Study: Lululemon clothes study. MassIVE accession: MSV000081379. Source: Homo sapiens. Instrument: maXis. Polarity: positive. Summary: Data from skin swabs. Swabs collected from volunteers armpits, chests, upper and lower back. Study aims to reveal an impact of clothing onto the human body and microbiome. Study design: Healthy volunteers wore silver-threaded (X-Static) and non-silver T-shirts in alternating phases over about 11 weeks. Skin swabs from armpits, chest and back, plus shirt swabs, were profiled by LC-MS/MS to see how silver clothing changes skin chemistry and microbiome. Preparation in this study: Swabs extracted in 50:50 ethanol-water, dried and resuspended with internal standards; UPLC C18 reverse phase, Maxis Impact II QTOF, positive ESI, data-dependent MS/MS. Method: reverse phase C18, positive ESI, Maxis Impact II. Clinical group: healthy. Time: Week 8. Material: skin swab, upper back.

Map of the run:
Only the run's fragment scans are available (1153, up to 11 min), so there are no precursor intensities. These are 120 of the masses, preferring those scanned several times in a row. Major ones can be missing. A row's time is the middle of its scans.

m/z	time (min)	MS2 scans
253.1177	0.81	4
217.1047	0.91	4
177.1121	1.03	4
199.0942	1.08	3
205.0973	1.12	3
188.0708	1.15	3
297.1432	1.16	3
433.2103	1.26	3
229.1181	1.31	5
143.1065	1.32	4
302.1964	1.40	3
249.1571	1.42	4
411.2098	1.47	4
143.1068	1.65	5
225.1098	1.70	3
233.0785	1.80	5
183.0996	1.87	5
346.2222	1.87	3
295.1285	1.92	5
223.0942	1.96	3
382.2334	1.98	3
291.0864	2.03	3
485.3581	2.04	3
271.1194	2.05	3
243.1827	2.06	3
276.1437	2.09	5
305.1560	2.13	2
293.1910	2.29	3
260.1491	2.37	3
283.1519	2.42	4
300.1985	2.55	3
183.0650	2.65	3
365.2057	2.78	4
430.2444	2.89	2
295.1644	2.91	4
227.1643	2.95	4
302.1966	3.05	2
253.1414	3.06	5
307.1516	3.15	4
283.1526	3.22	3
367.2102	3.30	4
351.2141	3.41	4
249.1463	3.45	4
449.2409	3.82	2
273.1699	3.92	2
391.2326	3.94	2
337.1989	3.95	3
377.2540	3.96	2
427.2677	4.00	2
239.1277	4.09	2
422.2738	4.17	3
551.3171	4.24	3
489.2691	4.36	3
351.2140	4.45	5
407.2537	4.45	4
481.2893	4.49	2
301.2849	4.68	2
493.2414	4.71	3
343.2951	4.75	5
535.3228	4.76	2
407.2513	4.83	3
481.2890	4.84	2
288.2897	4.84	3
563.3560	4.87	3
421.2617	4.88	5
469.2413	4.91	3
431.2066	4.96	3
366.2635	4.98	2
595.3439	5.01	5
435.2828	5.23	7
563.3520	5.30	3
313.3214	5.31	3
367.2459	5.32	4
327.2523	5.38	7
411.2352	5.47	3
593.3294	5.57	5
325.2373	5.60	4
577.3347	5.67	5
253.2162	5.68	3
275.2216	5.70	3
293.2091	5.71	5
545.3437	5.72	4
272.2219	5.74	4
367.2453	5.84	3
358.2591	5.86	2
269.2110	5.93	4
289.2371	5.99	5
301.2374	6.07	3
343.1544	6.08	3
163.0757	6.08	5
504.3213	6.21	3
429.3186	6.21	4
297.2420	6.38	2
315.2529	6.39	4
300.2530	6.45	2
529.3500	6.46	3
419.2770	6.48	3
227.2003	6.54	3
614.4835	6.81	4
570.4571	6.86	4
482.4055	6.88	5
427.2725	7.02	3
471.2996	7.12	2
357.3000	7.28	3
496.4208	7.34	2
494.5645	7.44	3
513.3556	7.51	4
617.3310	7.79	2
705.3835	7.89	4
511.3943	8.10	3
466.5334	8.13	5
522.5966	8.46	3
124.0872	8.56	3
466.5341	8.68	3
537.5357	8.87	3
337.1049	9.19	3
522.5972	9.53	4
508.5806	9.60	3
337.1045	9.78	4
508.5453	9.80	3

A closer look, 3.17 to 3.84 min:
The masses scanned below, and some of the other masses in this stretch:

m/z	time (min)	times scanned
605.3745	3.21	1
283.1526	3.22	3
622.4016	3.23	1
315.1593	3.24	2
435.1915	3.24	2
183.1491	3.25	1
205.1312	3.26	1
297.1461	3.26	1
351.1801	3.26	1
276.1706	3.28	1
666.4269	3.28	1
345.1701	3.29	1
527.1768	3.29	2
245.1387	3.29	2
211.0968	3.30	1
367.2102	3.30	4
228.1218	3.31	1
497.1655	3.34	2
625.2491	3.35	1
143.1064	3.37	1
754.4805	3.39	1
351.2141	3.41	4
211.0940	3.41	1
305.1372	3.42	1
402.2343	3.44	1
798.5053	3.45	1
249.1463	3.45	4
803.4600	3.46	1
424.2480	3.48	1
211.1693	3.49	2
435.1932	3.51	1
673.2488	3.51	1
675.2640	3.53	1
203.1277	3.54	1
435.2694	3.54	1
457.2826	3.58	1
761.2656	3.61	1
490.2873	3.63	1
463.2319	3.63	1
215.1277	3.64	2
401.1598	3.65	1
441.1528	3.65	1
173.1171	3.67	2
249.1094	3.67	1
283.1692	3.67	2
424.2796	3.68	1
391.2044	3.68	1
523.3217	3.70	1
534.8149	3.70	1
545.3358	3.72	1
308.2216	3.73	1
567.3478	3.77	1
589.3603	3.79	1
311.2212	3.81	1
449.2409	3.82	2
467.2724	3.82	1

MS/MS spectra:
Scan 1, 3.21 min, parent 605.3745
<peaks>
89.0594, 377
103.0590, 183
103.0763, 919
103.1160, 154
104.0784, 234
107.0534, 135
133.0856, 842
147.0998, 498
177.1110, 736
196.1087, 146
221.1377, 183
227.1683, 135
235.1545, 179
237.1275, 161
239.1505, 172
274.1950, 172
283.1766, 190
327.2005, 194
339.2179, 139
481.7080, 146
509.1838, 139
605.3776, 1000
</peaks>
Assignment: Tentatively COCCOCCOCCOCCOCCOCCOCCOCCOCCOCCOCCOCCOCCO (C27H56O14, [M+H]+).
Annotated peaks: 89.0594: C4H9O2+ | 103.0763: C5H11O2+ | 133.0856: C6H13O3+ | 147.0998: C7H15O3+ | 177.1110: C8H17O4+ | 221.1377: C10H21O5+ | 235.1545: C11H23O5+ | 237.1275: C17H17O+ | 239.1505: C10H23O6+ | 283.1766: C12H27O7+ | 327.2005: C14H31O8+ | 605.3776: C27H57O14+ precursor
Possible structures for C27H56O14 [M+H]+ (probability): COCCOCCOCCOCCOCCOCCOCCOCCOCCOCCOCCOCCOCCO: 0.64 | not listed: 0.36

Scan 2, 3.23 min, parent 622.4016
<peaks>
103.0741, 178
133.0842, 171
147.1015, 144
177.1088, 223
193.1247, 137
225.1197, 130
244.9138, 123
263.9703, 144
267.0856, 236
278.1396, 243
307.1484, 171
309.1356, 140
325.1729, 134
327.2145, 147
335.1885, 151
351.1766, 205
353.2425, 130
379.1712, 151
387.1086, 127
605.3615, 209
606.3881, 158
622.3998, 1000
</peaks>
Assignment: Appears at about the same time as scan 1, and together they fit one molecule, C27H56O14, as [M+H]+ there and [M+NH4]+ here. The ion is then C27H60NO14+.

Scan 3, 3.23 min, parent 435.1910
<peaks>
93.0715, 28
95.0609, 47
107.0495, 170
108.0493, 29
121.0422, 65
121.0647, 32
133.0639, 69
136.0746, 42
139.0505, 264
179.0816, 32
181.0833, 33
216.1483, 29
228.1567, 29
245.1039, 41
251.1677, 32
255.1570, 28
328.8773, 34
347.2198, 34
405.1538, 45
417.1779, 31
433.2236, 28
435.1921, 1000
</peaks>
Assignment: Neutral losses: H2O to 417.1779. Fragments with one fitting formula: 93.0715 C7H9+. Ranked ion formulas (unconfirmed): C17H31N4O7S+ 0.12.

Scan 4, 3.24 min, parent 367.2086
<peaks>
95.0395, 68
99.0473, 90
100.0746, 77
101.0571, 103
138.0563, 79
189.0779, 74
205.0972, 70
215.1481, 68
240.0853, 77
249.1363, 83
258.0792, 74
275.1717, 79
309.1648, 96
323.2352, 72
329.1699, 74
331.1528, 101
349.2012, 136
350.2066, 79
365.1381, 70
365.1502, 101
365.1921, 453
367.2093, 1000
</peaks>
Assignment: Tentative composition C18H32NaO6+. Another ion of the same compound would help confirm this.

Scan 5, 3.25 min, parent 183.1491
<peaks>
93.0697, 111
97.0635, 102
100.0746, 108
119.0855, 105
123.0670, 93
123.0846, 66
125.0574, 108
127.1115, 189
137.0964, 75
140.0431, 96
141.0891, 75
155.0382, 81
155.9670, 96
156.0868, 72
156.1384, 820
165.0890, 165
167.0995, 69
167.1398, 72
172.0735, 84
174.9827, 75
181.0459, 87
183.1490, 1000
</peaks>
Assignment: Tentative composition C10H19N2O+.
Annotated peaks: 93.0697: C7H9+ (loss of C3H10N2O) | 97.0635: C6H9O+ (loss of C4H10N2) | 100.0746: C5H10NO+ (loss of C5H9N) | 119.0855: C9H11+ | 127.1115: C8H15O+ (loss of C2H4N2) | 137.0964: C9H13O+ (loss of CH6N2) | 156.1384: C9H18NO+ (loss of HCN) | 183.1490: C10H19N2O+ precursor

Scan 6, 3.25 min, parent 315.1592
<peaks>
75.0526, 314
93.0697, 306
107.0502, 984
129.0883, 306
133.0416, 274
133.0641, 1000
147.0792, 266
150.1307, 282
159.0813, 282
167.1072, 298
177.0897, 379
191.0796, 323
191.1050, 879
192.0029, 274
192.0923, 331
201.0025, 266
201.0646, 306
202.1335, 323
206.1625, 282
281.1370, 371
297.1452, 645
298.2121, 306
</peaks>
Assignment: Likely formula C19H22O4 ([M+H]+, ion C19H23O4+).

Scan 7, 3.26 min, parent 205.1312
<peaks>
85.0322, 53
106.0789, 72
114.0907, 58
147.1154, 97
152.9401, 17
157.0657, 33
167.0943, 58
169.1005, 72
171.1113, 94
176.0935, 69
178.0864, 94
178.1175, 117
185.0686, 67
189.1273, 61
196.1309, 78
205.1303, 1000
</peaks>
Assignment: Tentative composition C10H18N2NaO+. A better scan would help confirm this.

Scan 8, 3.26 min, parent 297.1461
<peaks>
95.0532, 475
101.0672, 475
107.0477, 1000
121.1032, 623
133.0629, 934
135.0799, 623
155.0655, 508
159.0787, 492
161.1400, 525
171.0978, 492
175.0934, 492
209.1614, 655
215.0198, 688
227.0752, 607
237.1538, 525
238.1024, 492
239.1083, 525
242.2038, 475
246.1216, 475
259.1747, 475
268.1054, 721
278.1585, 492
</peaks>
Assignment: Tentative composition C19H21O3+. A better scan would help confirm this. Some main peaks are unassigned, so the spectrum may be mixed.

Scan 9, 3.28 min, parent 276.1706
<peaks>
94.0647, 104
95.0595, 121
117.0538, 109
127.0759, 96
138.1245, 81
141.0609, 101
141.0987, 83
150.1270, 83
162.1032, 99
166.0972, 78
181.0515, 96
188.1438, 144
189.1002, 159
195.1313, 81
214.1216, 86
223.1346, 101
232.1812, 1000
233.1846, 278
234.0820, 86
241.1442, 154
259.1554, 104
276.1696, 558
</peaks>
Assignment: The ion is C15H22N3O2+. A better scan would help confirm this.
Annotated peaks: 94.0647: C6H8N+ (loss of C9H14N2O2) | 95.0595: C5H7N2+ (loss of C10H15NO2) | 127.0759: C7H11O2+ (loss of C8H11N3) | 150.1270: C10H16N+ (loss of C5H6N2O2) | 162.1032: C9H12N3+ (loss of C6H10O2) | 166.0972: C8H12N3O+ (loss of C7H10O) | 188.1438: C13H18N+ (loss of C2H4N2O2) | 189.1002: C11H13N2O+ (loss of C4H9NO) | 214.1216: C14H16NO+ (loss of CH6N2O) | 232.1812: C14H22N3+ (loss of CO2) | 276.1696: C15H22N3O2+ precursor
Possible structures for C15H21N3O2 [M+H]+ (probability): CCCCCc1cccn1C(Cc1cnc[nH]1)C(=O)O (in silico): 0.10 | not listed: 0.90

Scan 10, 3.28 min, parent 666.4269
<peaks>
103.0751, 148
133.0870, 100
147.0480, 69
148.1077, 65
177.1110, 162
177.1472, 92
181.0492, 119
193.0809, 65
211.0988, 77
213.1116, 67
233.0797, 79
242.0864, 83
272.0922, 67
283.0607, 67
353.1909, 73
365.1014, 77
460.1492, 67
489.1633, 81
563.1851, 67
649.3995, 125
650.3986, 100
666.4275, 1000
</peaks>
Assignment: Tentative composition C29H64NO15+.
Annotated peaks: 103.0751: C5H11O2+ | 133.0870: C6H13O3+ | 177.1110: C8H17O4+ | 177.1472: C9H21O3+ | 181.0492: C9H9O4+ | 213.1116: C11H17O4+ | 233.0797: C13H13O4+ | 242.0864: C7H16NO8+ | 272.0922: C15H14NO4+ | 353.1909: C26H25O+ | 649.3995: C29H61O15+ (loss of NH3) | 650.3986: C28H60NO15+ (loss of CH4) | 666.4275: C29H64NO15+ precursor

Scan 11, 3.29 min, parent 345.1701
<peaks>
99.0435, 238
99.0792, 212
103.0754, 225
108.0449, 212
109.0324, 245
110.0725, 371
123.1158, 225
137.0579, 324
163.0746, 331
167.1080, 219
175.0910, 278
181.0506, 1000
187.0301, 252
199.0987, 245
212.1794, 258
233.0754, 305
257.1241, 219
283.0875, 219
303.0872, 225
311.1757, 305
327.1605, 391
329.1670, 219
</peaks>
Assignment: Tentative composition C20H25O5+.

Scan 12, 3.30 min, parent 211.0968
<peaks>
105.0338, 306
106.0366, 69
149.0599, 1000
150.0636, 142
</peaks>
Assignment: [M+H]+ of C11H14O4, probably 2-(2-Hydroxyethoxy)ethyl benzoate, O=C(OCCOCCO)c1ccccc1. A better scan would help confirm this.
Annotated peaks: 105.0338: C7H5O+ benzoyl | 149.0599: C9H9O2+ (piece *CCOC(=O)c1ccccc1)
Possible structures for C11H14O4 [M+H]+ (probability): 2-(2-Hydroxyethoxy)ethyl benzoate, O=C(OCCOCCO)c1ccccc1: 0.76 | not listed: 0.24

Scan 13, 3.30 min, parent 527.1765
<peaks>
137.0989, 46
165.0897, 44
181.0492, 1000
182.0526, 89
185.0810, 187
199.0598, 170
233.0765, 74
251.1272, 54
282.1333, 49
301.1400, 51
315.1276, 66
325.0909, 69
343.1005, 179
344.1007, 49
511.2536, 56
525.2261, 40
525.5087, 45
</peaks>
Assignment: Likely formula C24H30O13 ([M+H]+, ion C24H31O13+).
Annotated peaks: 165.0897: C10H13O2+ | 181.0492: C9H9O4+ | 185.0810: C9H13O4+ | 199.0598: C9H11O5+ | 251.1272: C14H19O4+ | 315.1276: C11H23O10+ | 325.0909: C15H17O8+ | 343.1005: C15H19O9+ (loss of C9H12O4)
Possible structures for C24H30O13 [M+H]+ (probability): COc1cc(C(=O)OCC2OC(Oc3cc(OC)c(OC)c(OC)c3)C(O)C(O)C2O)cc(OC)c1O: 0.20 | COc1cc(OC)c(OC2OC(COC(=O)c3cc(OC)c(O)c(OC)c3)C(O)C(O)C2O)c(OC)c1 (in silico): 0.03 | not listed: 0.77

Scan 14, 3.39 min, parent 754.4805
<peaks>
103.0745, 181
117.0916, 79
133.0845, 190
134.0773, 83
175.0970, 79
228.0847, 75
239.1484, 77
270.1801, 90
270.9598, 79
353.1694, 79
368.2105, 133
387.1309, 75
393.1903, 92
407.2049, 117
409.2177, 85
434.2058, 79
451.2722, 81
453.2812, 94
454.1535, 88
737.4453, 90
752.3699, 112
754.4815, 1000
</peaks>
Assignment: Tentative composition C33H72NO17+. A better scan would help confirm this.
Annotated peaks: 103.0745: C5H11O2+ | 117.0916: C6H13O2+ | 133.0845: C6H13O3+ | 175.0970: C8H15O4+ | 239.1484: C10H23O6+ | 368.2105: C19H30NO6+ | 387.1309: C17H23O10+ | 393.1903: C21H29O7+ | 737.4453: C33H69O17+ (loss of NH3) | 754.4815: C33H72NO17+ precursor

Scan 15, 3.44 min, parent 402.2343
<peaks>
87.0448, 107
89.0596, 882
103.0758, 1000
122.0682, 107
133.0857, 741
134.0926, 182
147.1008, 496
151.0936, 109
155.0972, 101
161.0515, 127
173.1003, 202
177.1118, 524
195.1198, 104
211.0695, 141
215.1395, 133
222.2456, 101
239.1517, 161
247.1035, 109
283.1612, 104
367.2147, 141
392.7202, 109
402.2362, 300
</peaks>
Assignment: Fragments with one fitting formula: 89.0596 C4H9O2+, 87.0448 C4H7O2+.

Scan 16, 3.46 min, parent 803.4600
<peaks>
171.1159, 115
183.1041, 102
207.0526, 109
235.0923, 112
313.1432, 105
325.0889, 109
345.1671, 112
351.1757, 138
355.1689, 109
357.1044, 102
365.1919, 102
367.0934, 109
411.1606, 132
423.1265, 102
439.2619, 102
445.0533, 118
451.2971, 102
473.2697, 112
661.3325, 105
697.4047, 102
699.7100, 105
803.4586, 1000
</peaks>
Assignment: Tentative composition C35H72NaO18+. Another ion of the same compound would help confirm this.

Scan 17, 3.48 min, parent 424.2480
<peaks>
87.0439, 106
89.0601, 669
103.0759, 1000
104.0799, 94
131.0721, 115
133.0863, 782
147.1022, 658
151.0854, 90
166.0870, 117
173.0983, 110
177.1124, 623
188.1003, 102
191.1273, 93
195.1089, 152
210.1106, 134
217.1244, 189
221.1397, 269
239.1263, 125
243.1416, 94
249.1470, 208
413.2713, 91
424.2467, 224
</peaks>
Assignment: Fragments with one fitting formula: 89.0601 C4H9O2+, 87.0439 C4H7O2+.

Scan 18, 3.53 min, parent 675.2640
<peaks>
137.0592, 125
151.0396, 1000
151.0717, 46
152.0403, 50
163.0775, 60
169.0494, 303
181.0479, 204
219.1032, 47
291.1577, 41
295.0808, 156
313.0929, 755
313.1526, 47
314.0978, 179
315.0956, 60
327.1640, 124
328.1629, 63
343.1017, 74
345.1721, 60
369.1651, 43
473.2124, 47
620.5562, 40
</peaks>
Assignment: Likely formula C34H42O14 ([M+H]+, ion C34H43O14+).
Annotated peaks: 137.0592: C8H9O2+ | 151.0396: C8H7O3+ | 169.0494: C8H9O4+ | 181.0479: C9H9O4+ | 219.1032: C13H15O3+ | 291.1577: C17H23O4+ | 295.0808: C14H15O7+ | 313.0929: C14H17O8+ | 313.1526: C12H25O9+ | 327.1640: C13H27O9+ | 343.1017: C15H19O9+ | 369.1651: C29H21+ | 473.2124: C26H33O8+
Possible structures for C34H42O14 [M+H]+ (probability): COc1cc(CC(CO)C(CO)Cc2ccc(OC3OC(COC(=O)c4ccc(O)c(OC)c4)C(O)C(O)C3O)c(OC)c2)ccc1O: 0.44 | not listed: 0.56

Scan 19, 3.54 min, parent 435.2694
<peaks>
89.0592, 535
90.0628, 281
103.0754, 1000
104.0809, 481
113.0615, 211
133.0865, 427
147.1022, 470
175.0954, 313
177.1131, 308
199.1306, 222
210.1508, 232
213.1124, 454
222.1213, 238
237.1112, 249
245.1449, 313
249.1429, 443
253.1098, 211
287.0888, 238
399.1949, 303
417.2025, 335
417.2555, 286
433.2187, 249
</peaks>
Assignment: Fragments with one fitting formula: 113.0615 C6H9O2+, 89.0592 C4H9O2+.

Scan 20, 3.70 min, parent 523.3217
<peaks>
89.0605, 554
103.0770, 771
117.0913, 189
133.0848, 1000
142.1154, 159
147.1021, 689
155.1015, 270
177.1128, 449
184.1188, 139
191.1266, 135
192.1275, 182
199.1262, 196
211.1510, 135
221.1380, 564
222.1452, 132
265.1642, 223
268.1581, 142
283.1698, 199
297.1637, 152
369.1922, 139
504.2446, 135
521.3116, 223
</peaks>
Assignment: Fragments with one fitting formula: 103.0770 C5H11O2+, 89.0605 C4H9O2+.

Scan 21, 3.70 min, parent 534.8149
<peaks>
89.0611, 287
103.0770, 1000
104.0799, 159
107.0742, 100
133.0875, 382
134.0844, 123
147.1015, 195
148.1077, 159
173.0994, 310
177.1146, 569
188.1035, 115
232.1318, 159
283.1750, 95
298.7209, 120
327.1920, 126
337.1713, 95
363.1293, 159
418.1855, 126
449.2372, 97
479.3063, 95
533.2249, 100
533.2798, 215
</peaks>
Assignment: Fragments with one fitting formula: 103.0770 C5H11O2+, 89.0611 C4H9O2+.

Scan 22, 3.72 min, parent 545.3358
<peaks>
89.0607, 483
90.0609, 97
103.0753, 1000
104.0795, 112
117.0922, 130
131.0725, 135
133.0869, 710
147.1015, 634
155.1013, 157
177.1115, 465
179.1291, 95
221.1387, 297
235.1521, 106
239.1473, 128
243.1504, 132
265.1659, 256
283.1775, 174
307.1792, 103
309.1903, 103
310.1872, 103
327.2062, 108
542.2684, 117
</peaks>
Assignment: Fragments with one fitting formula: 89.0607 C4H9O2+. Ranked ion formulas (unconfirmed): C27H50N2O7P+ 0.09.

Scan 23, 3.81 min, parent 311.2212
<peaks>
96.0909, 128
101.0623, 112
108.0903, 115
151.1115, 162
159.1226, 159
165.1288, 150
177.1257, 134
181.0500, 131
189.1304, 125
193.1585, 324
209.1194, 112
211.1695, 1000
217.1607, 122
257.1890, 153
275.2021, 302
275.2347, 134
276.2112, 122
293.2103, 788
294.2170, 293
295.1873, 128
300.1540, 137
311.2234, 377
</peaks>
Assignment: Tentative composition C18H31O4+.
Annotated peaks: 151.1115: C10H15O+ (loss of C8H16O3) | 165.1288: C11H17O+ (loss of C7H14O3) | 177.1257: C12H17O+ (loss of C6H14O3) | 193.1585: C13H21O+ (loss of C5H10O3) | 209.1194: C12H17O3+ (loss of C6H14O) | 211.1695: C13H23O2+ (loss of C5H8O2) | 217.1607: C15H21O+ | 257.1890: C18H25O+ (loss of 3 H2O) | 275.2021: C18H27O2+ (loss of 2 H2O) | 293.2103: C18H29O3+ (loss of H2O) | 295.1873: C17H27O4+ (loss of CH4) | 311.2234: C18H31O4+ precursor

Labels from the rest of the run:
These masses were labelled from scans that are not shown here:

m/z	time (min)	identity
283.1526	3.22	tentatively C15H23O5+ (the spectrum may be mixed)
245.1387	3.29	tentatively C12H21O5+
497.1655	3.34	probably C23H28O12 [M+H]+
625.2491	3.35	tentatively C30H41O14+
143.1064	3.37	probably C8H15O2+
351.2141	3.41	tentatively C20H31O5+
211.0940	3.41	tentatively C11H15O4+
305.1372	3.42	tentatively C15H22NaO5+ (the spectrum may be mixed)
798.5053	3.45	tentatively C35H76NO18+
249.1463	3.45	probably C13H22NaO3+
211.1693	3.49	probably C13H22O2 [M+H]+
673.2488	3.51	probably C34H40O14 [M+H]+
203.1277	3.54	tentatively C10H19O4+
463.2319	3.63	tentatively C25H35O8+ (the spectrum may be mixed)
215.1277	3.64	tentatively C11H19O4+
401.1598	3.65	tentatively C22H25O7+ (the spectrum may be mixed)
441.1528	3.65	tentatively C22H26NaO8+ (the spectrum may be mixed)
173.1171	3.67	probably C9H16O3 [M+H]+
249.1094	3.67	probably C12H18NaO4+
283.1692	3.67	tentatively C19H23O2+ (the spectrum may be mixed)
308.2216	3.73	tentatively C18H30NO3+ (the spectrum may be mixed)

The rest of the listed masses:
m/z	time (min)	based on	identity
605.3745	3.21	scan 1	tentatively COCCOCCOCCOCCOCCOCCOCCOCCOCCOCCOCCOCCOCCO, C27H56O14 [M+H]+, usually a lab contaminant
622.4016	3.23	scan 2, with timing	probably [M+NH4]+ of the molecule that gives 605.3745 (tentatively COCCOCCOCCOCCOCCOCCOCCOCCOCCOCCOCCOCCOCCO), usually a lab contaminant
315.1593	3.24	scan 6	probably C19H22O4 [M+H]+
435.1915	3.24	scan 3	unlabelled
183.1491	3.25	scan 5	tentatively C10H19N2O+
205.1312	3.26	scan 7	tentatively C10H18N2NaO+
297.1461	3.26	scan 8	tentatively C19H21O3+ (the spectrum may be mixed)
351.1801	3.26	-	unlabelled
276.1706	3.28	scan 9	probably C15H22N3O2+
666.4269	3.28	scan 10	tentatively C29H64NO15+
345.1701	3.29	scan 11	tentatively C20H25O5+
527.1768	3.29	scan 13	probably C24H30O13 [M+H]+
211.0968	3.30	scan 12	likely 2-(2-Hydroxyethoxy)ethyl benzoate, C11H14O4 [M+H]+, usually a lab contaminant
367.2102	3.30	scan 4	tentatively C18H32NaO6+
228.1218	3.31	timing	probably [M+NH4]+ of the molecule that gives 211.0968 (likely 2-(2-Hydroxyethoxy)ethyl benzoate), usually a lab contaminant
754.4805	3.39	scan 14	tentatively C33H72NO17+
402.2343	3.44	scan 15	unlabelled
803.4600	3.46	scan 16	tentatively C35H72NaO18+
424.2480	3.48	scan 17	unlabelled
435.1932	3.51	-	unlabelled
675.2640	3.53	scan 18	probably C34H42O14 [M+H]+
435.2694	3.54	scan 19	unlabelled
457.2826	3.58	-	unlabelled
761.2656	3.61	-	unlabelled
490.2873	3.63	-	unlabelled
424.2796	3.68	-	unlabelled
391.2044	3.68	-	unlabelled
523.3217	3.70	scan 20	unlabelled
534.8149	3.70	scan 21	unlabelled
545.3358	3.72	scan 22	unlabelled
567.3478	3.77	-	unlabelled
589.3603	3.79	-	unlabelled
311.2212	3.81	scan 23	tentatively C18H31O4+
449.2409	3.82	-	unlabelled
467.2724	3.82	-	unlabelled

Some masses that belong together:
- At 3.21 min, 2 masses probably come from one molecule, tentatively COCCOCCOCCOCCOCCOCCOCCOCCOCCOCCOCCOCCOCCO (C27H56O14), usually a lab contaminant: 605.3745 [M+H]+ and 622.4016 [M+NH4]+.
- At 3.30 min, 2 masses probably come from one molecule, likely 2-(2-Hydroxyethoxy)ethyl benzoate (C11H14O4), usually a lab contaminant: 211.0968 [M+H]+ and 228.1218 [M+NH4]+.